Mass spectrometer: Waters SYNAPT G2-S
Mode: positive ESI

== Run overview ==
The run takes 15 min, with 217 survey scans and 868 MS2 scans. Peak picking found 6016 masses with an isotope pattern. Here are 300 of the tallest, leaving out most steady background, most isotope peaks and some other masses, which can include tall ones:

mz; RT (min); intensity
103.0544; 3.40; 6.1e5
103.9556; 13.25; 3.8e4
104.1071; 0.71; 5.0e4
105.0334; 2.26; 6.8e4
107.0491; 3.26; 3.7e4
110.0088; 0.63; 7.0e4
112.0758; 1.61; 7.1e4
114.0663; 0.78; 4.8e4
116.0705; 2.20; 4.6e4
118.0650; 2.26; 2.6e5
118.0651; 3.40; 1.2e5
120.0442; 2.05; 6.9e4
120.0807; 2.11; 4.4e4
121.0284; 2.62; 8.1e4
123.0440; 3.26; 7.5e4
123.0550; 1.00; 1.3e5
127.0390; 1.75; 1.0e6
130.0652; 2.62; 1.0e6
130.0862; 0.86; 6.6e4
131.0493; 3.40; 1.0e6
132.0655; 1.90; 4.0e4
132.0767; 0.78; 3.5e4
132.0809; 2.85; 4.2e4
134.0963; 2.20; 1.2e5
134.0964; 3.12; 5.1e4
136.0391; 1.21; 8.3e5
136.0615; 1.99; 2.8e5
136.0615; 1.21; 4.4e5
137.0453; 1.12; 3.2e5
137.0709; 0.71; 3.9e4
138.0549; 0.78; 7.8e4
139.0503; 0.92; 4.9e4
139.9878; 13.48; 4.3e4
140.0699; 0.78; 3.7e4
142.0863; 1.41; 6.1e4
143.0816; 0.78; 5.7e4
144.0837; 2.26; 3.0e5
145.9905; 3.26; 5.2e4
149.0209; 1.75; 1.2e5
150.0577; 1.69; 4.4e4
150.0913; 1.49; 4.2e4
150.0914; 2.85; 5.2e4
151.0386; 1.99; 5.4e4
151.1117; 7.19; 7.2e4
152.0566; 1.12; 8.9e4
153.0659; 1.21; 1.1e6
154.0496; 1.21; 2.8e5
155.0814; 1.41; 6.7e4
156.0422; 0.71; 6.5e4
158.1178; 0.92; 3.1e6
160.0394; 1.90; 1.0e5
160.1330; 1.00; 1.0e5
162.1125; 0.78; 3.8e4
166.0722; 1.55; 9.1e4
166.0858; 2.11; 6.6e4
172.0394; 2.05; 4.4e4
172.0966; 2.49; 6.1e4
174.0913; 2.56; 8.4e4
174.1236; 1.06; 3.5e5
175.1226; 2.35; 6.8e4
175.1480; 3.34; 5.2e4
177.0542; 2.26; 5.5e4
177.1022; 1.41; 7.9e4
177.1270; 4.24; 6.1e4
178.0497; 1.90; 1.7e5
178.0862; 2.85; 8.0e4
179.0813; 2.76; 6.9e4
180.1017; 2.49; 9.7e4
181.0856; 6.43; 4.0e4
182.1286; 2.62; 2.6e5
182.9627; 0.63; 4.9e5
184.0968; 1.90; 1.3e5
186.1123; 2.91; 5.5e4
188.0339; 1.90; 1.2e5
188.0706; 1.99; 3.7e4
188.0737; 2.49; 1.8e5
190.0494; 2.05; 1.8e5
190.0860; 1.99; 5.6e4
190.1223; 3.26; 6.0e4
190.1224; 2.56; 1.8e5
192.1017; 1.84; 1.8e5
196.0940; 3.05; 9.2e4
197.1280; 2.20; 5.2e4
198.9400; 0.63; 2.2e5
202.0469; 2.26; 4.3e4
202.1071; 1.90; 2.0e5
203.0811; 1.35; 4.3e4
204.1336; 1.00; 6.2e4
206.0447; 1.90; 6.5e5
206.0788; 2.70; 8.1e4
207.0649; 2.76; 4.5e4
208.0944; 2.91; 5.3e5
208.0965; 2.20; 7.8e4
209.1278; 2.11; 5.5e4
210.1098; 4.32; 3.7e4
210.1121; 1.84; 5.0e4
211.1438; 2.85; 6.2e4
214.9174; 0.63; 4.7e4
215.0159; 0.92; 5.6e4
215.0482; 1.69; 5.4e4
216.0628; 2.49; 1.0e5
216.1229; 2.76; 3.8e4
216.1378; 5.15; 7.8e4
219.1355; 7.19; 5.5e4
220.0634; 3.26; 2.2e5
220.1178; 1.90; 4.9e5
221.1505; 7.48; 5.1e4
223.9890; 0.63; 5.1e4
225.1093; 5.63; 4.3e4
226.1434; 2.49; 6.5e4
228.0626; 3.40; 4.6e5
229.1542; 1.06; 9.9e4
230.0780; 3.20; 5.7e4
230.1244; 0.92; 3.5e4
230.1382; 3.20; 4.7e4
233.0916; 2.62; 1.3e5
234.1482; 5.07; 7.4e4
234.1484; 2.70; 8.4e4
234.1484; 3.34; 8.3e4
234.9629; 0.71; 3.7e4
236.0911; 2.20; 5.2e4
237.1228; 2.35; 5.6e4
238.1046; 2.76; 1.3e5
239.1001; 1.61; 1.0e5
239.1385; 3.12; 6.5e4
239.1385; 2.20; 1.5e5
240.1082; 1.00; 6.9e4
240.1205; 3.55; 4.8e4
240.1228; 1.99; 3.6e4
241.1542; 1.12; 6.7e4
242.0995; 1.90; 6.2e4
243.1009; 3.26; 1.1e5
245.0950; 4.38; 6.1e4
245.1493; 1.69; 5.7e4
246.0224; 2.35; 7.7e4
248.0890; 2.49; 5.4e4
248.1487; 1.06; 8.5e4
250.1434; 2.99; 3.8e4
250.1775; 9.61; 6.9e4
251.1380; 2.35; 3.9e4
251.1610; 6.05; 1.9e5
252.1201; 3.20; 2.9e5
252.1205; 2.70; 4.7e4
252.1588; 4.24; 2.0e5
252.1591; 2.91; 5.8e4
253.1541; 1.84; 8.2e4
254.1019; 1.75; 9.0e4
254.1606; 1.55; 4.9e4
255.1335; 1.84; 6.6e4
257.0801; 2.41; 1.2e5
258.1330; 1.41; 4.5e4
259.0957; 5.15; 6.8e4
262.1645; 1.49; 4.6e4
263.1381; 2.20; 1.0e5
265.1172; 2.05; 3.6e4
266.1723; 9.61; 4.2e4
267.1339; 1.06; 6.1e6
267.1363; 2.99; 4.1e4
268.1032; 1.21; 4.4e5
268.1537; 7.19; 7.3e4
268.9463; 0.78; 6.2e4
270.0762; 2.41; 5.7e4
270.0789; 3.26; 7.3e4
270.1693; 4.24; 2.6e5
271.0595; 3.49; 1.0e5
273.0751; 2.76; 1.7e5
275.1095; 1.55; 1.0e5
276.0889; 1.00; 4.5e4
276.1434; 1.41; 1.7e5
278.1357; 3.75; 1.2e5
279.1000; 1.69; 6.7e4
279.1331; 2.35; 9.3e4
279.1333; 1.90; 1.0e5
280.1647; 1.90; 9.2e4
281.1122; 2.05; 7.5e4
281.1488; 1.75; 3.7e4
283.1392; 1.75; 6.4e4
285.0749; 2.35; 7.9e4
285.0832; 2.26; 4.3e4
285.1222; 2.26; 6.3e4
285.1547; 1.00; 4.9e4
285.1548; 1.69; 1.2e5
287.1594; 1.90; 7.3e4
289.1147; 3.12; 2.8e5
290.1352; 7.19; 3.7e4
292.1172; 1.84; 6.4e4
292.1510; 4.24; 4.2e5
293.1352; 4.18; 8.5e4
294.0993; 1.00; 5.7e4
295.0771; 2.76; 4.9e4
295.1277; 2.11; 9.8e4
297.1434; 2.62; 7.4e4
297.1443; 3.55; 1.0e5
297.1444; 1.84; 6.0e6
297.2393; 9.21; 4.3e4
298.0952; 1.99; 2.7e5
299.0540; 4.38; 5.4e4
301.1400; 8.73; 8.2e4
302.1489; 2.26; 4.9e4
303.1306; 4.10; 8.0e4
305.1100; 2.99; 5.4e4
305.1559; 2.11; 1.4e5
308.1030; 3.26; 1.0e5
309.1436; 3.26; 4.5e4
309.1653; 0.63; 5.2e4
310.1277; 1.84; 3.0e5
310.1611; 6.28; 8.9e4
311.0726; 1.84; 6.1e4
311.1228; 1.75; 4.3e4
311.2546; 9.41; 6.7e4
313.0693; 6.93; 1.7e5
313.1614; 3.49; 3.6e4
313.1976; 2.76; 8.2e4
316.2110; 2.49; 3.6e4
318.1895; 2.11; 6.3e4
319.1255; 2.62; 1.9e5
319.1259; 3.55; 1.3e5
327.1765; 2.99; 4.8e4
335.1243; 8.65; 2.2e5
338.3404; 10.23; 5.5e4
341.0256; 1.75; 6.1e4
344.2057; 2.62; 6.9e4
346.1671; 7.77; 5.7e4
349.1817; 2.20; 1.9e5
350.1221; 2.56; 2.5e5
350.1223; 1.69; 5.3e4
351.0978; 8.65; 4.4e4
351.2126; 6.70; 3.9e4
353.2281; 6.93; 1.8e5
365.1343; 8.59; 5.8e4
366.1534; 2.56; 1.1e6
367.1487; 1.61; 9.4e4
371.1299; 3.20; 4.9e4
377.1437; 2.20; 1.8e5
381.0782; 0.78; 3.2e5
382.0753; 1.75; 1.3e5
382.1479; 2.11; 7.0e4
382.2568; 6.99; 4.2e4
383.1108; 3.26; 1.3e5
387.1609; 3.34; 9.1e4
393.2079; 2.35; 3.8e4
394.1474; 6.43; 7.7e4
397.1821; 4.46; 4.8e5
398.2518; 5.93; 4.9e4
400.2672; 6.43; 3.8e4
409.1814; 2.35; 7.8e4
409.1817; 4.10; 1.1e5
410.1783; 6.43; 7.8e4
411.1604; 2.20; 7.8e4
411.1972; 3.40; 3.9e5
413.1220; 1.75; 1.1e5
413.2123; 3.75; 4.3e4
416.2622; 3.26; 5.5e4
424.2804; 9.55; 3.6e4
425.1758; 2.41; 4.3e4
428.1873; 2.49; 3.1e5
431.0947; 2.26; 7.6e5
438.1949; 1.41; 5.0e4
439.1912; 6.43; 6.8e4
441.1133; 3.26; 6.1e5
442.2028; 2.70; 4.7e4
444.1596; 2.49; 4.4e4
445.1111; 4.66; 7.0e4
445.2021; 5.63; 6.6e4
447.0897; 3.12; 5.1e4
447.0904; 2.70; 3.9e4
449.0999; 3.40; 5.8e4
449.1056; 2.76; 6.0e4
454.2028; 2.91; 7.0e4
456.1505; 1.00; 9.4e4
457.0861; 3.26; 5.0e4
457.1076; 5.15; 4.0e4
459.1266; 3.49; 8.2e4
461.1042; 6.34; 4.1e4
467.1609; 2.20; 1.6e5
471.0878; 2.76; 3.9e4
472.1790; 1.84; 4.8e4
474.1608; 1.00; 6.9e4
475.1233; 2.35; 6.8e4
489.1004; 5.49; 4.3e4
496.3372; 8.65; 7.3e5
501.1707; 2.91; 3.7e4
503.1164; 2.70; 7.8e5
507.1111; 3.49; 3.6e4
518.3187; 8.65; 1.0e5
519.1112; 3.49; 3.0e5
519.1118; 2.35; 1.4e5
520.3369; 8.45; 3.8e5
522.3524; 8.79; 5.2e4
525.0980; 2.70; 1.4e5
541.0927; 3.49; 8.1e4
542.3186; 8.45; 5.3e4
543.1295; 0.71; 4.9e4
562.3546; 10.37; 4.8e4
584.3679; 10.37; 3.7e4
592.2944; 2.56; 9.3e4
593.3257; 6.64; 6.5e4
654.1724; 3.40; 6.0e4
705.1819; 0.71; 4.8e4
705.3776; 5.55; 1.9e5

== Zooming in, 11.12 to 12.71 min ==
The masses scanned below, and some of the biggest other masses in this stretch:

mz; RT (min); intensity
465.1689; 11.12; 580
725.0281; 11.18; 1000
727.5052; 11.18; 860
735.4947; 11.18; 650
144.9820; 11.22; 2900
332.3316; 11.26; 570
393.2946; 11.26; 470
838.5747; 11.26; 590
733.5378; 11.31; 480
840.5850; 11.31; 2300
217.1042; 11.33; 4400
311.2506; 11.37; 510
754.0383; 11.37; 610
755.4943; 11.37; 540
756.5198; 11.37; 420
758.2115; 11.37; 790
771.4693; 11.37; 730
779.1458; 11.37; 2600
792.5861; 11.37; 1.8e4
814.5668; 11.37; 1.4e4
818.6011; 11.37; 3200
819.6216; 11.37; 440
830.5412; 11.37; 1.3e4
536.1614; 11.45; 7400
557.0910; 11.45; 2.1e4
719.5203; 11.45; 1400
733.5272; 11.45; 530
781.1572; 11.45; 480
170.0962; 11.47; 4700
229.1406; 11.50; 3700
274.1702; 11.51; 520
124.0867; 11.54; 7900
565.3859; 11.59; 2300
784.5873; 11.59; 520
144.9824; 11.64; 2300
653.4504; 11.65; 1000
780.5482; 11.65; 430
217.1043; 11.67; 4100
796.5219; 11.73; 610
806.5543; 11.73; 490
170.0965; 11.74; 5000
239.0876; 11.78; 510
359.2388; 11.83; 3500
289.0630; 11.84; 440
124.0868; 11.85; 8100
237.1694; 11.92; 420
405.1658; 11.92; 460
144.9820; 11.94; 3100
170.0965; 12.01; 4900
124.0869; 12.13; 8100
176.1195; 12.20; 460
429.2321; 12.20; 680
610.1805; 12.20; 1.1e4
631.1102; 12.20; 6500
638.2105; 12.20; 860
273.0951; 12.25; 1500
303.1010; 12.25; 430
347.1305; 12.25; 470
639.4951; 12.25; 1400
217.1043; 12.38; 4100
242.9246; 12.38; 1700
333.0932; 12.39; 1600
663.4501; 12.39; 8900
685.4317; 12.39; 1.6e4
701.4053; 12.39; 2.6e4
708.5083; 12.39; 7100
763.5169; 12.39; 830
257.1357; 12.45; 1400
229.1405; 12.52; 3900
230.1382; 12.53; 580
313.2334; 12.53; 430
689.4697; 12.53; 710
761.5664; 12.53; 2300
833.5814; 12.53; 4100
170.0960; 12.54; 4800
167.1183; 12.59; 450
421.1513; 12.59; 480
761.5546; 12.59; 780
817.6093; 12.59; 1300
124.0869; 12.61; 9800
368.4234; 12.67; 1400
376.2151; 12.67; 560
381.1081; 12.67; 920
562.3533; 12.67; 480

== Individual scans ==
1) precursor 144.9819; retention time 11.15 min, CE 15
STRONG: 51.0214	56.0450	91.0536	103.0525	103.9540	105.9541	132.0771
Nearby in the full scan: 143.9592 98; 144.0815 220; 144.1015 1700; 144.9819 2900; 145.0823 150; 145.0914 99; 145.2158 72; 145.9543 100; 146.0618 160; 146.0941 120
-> Ion formula probably C5H2N2NaS+. This scan alone may not settle the call. Some main peaks are unassigned, so the spectrum may be mixed.

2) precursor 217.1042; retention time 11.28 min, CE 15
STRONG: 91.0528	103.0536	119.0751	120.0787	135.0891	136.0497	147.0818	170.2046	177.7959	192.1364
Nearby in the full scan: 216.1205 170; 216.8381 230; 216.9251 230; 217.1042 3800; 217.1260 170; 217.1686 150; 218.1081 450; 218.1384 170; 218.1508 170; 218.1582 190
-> By mass alone: 103.0536 C8H7+.

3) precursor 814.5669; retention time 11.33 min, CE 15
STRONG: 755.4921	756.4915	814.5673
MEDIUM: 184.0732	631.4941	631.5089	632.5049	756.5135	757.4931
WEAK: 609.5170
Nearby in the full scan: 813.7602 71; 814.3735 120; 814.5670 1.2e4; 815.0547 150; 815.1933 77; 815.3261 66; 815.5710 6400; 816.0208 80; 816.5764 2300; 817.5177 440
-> Composition C46H82NNaO7P+; not identified further. This scan alone may not settle the call.

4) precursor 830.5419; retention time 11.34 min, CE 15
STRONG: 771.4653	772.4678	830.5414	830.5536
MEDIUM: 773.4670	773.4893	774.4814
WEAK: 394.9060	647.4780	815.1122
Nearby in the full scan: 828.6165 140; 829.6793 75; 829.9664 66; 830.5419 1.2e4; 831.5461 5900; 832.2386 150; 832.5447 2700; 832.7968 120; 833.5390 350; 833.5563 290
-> Appears at about the same time as scan 3, and together they fit one molecule, C46H82NO7P, as [M+Na]+ there and [M+K]+ here. The ion is then C46H82KNO7P+.

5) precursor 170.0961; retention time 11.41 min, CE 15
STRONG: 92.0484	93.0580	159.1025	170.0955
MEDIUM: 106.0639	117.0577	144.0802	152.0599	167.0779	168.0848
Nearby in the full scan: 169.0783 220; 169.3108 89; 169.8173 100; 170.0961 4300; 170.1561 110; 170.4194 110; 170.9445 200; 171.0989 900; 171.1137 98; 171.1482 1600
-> Composition C12H12N+; not identified further.
Peaks: 170.0955 C12H12N+ (precursor); 144.0802 C10H10N+; 117.0577 C8H7N+•; 93.0580 C6H7N+•; 92.0484 C6H6N+

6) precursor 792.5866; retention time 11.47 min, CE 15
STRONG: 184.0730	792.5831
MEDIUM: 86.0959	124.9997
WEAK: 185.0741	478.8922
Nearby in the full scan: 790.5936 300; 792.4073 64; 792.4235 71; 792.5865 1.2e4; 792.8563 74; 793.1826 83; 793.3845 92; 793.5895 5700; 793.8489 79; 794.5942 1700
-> Appears at about the same time as scan 3, and together they fit one molecule, C46H82NO7P, as [M+Na]+ there and [M+H]+ here. ether phosphatidylcholine; PC O-38:6; C46H82NO7P; [M+H]+. Sum composition; the individual chains are not resolved.
Peaks: 792.5831 C46H83NO7P+ (precursor); 184.0730 C5H15NO4P+; 124.9997 C2H6O4P+; 86.0959 C5H12N+

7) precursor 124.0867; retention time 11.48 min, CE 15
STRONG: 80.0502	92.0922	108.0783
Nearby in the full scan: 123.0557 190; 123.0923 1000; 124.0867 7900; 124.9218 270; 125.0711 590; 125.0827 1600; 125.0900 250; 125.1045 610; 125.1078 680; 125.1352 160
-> Composition C6H10N3+; not identified further. This scan alone may not settle the call. Some main peaks are unassigned, so the spectrum may be mixed.

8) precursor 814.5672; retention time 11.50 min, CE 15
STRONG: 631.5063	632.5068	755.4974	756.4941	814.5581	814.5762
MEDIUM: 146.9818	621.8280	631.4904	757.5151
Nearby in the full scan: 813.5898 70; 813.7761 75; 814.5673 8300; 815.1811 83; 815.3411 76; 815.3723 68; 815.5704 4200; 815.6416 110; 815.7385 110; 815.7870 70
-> Elutes with scan 6, and together they fit one molecule, C46H82NO7P, as [M+H]+ there and [M+Na]+ here. Likely the lipid PC O-38:6 (C46H82NO7P, [M+Na]+).
Peaks: 814.5762 C46H82NNaO7P+ (precursor); 757.5151 C43H75NaO7P+; 756.4941 C42H72NNaO7P+; 755.4974 C43H73NaO7P+; 146.9818 C2H5NaO4P+

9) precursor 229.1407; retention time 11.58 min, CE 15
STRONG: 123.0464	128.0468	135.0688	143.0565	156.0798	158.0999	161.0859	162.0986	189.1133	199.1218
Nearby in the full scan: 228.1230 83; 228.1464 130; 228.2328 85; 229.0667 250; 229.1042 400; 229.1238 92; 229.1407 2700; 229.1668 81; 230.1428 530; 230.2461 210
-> Unknown.

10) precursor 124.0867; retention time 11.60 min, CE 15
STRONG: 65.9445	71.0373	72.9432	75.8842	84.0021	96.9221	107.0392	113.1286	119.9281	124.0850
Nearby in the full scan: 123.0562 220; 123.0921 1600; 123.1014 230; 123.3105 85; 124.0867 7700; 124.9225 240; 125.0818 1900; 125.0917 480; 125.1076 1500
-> Composition C6H10N3+; not identified further. This scan alone may not settle the call. Some main peaks are unassigned, so the spectrum may be mixed.

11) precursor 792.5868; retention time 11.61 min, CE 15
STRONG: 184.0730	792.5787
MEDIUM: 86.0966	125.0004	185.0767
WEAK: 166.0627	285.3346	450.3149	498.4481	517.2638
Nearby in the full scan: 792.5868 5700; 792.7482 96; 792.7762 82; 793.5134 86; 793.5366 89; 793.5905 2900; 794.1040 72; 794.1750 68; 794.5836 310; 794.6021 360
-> This mass peaks at the same time as that of scan 3, and the two masses fit one molecule, C46H82NO7P, as [M+Na]+ there and [M+H]+ here. [M+H]+ of PC O-38:6, C46H82NO7P (rule-based lipid annotation).
Peaks: 184.0730 C5H15NO4P+; 125.0004 C2H6O4P+; 86.0966 C5H12N+

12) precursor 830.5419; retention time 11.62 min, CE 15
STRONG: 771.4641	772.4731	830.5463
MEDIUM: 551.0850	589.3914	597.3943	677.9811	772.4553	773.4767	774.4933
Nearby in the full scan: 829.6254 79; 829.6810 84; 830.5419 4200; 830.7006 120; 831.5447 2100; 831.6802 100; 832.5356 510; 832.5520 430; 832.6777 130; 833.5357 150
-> Appears at about the same time as scan 6, and the two masses fit one molecule, C46H82NO7P, as [M+H]+ there and [M+K]+ here. That would make the ion C46H82KNO7P+.

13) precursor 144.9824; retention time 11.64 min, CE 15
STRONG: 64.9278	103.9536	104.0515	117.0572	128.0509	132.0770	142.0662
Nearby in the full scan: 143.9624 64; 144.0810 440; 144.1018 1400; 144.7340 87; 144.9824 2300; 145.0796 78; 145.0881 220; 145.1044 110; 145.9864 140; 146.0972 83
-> Ion formula probably C5H2N2NaS+. Some main peaks are unassigned, so the spectrum may be mixed.

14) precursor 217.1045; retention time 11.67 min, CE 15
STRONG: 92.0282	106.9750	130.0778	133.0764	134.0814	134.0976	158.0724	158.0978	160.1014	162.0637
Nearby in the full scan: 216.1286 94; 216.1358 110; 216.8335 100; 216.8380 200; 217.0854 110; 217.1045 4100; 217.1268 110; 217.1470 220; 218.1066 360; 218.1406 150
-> Unassigned.

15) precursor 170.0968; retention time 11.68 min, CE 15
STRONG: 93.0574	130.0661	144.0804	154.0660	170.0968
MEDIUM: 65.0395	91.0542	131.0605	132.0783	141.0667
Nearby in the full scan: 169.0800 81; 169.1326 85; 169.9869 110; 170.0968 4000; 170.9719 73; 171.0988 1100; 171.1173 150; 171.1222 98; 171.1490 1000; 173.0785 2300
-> Composition C12H12N+; not identified further. This scan alone may not settle the call.
Peaks: 170.0968 C12H12N+ (precursor); 154.0660 C11H8N+; 144.0804 C10H10N+; 93.0574 C6H7N+•; 91.0542 C7H7+; 65.0395 C5H5+

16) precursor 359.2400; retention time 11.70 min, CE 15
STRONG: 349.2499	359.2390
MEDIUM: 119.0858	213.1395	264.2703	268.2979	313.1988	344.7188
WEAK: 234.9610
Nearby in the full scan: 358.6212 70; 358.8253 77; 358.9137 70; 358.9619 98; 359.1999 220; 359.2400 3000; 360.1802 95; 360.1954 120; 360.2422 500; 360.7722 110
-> Losses from the precursor: C2H6O to 313.1988. By mass alone: 119.0858 C9H11+.

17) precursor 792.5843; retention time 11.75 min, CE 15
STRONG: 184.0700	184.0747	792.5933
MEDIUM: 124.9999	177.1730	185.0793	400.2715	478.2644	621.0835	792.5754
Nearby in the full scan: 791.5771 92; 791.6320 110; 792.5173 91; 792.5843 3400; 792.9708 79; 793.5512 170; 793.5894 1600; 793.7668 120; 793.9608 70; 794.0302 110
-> This mass peaks at the same time as that of scan 3, and the two masses fit one molecule, C46H82NO7P, as [M+Na]+ there and [M+H]+ here. Lipid: PC O-38:6 (C46H82NO7P, [M+H]+).
Peaks: 792.5933 C46H83NO7P+ (precursor); 184.0747 C12H10NO+; 124.9999 C2H6O4P+

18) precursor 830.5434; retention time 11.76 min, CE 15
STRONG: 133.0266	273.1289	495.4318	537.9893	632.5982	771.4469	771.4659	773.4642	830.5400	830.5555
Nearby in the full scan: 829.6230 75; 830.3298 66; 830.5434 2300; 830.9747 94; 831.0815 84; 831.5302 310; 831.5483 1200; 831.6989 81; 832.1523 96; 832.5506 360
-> This mass peaks at the same time as that of scan 6, and together they fit one molecule, C46H82NO7P, as [M+H]+ there and [M+K]+ here. The ion is then C46H82KNO7P+.

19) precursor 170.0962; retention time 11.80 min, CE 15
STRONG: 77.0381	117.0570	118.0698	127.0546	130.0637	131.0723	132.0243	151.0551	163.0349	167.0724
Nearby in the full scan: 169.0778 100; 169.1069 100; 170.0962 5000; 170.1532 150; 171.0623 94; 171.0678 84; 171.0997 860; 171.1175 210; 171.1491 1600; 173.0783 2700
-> Ion formula probably C12H12N+.
Peaks: 131.0723 C9H9N+•; 127.0546 C10H7+; 117.0570 C8H7N+•; 77.0381 C6H5+

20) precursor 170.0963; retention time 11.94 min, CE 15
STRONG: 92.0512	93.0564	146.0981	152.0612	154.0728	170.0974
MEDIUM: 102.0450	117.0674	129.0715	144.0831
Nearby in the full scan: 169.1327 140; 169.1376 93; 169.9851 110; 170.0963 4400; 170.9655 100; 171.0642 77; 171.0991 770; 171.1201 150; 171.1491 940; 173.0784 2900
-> Composition C12H12N+; not identified further.

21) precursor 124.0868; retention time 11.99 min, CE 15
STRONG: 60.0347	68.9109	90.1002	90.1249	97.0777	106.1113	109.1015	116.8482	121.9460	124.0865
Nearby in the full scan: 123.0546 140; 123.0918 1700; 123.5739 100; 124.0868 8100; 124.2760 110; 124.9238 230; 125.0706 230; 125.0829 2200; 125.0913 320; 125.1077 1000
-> Ion formula probably C6H10N3+. This scan alone may not settle the call. Some main peaks are unassigned, so the spectrum may be mixed.

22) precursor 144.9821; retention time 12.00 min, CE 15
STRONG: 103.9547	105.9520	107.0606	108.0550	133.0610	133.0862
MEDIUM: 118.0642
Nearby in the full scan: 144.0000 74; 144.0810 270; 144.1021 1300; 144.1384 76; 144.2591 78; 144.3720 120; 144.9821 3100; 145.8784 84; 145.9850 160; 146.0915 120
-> No confident match or formula.

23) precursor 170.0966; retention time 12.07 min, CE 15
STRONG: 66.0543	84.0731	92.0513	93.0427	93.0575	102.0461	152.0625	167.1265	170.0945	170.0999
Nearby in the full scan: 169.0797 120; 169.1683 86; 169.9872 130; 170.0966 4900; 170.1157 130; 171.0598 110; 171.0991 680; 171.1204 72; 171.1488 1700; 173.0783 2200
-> Composition C12H12N+; not identified further. This scan alone may not settle the call. Some main peaks are unassigned, so the spectrum may be mixed.

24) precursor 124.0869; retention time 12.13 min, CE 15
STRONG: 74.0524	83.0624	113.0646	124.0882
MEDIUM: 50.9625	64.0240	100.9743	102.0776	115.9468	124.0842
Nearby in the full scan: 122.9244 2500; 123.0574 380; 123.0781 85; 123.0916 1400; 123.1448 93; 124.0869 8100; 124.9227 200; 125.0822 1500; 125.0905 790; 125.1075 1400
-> Ion formula probably C6H10N3+. This scan alone may not settle the call. Some main peaks are unassigned, so the spectrum may be mixed.

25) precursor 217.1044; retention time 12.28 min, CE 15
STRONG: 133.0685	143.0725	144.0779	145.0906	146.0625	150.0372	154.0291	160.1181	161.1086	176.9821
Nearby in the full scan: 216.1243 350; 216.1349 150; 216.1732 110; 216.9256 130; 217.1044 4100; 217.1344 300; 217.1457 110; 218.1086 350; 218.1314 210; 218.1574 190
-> No confident match or formula.

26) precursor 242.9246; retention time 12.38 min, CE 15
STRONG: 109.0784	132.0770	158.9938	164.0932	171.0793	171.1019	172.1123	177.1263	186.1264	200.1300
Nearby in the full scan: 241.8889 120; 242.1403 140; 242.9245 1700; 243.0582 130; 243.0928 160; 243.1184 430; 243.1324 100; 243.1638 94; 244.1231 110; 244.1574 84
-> Unassigned. The spectrum may be mixed.

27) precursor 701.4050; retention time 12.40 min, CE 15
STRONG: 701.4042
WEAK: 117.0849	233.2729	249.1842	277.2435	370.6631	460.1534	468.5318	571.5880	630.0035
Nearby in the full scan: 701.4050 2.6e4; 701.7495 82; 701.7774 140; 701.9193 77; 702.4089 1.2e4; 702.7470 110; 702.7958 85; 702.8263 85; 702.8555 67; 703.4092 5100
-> Ion formula probably C42H63KO4P+. This ion alone may not settle the call.

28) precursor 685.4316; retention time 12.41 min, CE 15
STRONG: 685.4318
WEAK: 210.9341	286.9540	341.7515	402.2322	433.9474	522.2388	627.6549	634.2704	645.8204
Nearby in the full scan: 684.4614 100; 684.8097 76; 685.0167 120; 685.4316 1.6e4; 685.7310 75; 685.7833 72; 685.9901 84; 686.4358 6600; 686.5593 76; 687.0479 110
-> Appears at about the same time as scan 27, and together they fit one molecule, C42H63O4P, as [M+K]+ there and [M+Na]+ here. The ion is then C42H63NaO4P+.

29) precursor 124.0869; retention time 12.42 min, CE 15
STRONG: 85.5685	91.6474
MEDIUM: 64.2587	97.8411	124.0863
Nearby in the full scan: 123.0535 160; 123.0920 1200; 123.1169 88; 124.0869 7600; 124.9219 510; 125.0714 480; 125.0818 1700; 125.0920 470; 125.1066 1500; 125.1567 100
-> Ion formula probably C6H10N3+. This scan alone may not settle the call. Some main peaks are unassigned, so the spectrum may be mixed.

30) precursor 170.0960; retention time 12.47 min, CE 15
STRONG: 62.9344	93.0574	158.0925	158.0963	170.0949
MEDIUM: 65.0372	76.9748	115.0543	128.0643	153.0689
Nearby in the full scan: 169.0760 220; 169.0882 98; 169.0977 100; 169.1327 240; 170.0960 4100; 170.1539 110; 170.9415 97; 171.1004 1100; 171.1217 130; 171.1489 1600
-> Ion formula probably C12H12N+.

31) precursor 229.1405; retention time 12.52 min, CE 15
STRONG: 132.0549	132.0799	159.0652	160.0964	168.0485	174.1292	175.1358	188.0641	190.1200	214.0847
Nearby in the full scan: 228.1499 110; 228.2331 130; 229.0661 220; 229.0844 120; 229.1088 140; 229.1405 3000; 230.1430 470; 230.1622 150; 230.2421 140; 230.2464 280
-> By mass alone: 132.0799 C9H10N+.

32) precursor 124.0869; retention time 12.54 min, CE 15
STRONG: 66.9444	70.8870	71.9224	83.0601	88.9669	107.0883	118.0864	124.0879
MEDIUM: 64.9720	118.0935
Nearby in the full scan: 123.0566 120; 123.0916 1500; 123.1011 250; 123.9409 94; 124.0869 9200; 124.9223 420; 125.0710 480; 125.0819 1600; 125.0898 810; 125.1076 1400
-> Ion formula probably C6H10N3+. This scan alone may not settle the call. Some main peaks are unassigned, so the spectrum may be mixed.

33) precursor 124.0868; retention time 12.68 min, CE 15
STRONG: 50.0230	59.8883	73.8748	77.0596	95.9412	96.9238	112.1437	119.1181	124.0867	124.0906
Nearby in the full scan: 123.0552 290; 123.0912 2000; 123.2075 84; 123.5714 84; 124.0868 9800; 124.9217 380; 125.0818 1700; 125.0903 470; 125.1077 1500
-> Unassigned.

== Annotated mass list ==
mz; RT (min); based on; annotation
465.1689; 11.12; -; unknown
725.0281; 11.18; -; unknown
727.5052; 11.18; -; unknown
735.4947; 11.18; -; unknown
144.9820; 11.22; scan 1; tentatively C5H2N2NaS+ (the spectrum may be mixed)
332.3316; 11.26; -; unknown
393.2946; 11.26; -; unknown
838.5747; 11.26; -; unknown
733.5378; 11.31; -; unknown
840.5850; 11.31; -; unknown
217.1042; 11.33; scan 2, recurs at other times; unknown (perhaps background, or a peak's tail)
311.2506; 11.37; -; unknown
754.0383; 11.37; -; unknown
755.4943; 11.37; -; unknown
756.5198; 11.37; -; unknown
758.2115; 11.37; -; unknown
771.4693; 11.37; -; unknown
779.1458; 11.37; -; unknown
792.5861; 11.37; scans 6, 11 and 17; PC O-38:6, C46H82NO7P [M+H]+
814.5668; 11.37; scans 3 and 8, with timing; probably [M+Na]+ of the molecule that gives 792.5861 (PC O-38:6)
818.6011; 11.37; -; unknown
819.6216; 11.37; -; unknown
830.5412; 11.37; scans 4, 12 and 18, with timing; probably [M+K]+ of the molecule that gives 792.5861 (PC O-38:6)
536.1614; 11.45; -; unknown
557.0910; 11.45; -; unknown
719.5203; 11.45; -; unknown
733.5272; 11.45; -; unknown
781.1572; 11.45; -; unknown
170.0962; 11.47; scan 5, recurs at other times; C12H12N+ (perhaps background, or a peak's tail)
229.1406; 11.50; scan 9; unknown
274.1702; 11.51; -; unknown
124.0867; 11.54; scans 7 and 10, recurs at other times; probably C6H10N3+ (the spectrum may be mixed) (perhaps background, or a peak's tail)
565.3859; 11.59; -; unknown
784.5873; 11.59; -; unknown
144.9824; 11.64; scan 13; tentatively C5H2N2NaS+ (the spectrum may be mixed)
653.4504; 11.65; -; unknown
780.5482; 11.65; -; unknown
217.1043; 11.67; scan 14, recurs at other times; unknown (perhaps background, or a peak's tail)
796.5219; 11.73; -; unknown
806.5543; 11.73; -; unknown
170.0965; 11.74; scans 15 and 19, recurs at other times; probably C12H12N+ (perhaps background, or a peak's tail)
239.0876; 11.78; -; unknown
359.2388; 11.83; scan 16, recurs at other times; unknown (perhaps background, or a peak's tail)
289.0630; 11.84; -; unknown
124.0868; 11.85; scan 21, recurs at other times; tentatively C6H10N3+ (the spectrum may be mixed) (perhaps background, or a peak's tail)
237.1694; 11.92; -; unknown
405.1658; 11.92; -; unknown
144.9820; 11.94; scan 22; unknown
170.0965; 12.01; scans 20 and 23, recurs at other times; probably C12H12N+ (perhaps background, or a peak's tail)
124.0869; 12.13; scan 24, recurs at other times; tentatively C6H10N3+ (the spectrum may be mixed) (perhaps background, or a peak's tail)
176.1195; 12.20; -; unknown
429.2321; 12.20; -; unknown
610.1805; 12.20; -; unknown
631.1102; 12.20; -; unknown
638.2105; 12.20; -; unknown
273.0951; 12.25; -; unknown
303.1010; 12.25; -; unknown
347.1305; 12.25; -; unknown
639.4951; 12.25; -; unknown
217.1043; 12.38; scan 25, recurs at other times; unknown (perhaps background, or a peak's tail)
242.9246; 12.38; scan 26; unknown
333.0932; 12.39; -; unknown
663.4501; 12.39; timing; probably [M+H]+ of the molecule that gives 701.4053 (tentatively C42H63O4P)
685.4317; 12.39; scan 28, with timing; probably [M+Na]+ of the molecule that gives 701.4053 (tentatively C42H63O4P)
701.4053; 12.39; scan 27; tentatively C42H63KO4P+, which with 663.4501 and 685.4317 fits [M+K]+ of C42H63O4P
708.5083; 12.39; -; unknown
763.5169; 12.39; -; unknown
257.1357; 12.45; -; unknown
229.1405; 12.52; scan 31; unknown
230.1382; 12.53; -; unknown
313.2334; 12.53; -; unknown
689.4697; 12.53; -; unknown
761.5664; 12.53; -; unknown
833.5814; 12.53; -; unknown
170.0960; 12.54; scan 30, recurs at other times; tentatively C12H12N+ (perhaps background, or a peak's tail)
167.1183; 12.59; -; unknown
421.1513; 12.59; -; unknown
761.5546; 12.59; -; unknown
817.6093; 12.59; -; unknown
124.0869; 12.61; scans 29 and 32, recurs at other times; tentatively C6H10N3+ (the spectrum may be mixed) (perhaps background, or a peak's tail)
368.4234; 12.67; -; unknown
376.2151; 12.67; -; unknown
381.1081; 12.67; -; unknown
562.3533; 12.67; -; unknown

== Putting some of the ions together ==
- At 11.37 min, 3 masses probably come from one molecule, PC O-38:6 (C46H82NO7P): 792.5861 [M+H]+, 814.5668 [M+Na]+ and 830.5412 [M+K]+.
- At 12.39 min, 3 masses probably come from one molecule, C42H63O4P: 701.4053 [M+K]+, 663.4501 [M+H]+ and 685.4317 [M+Na]+.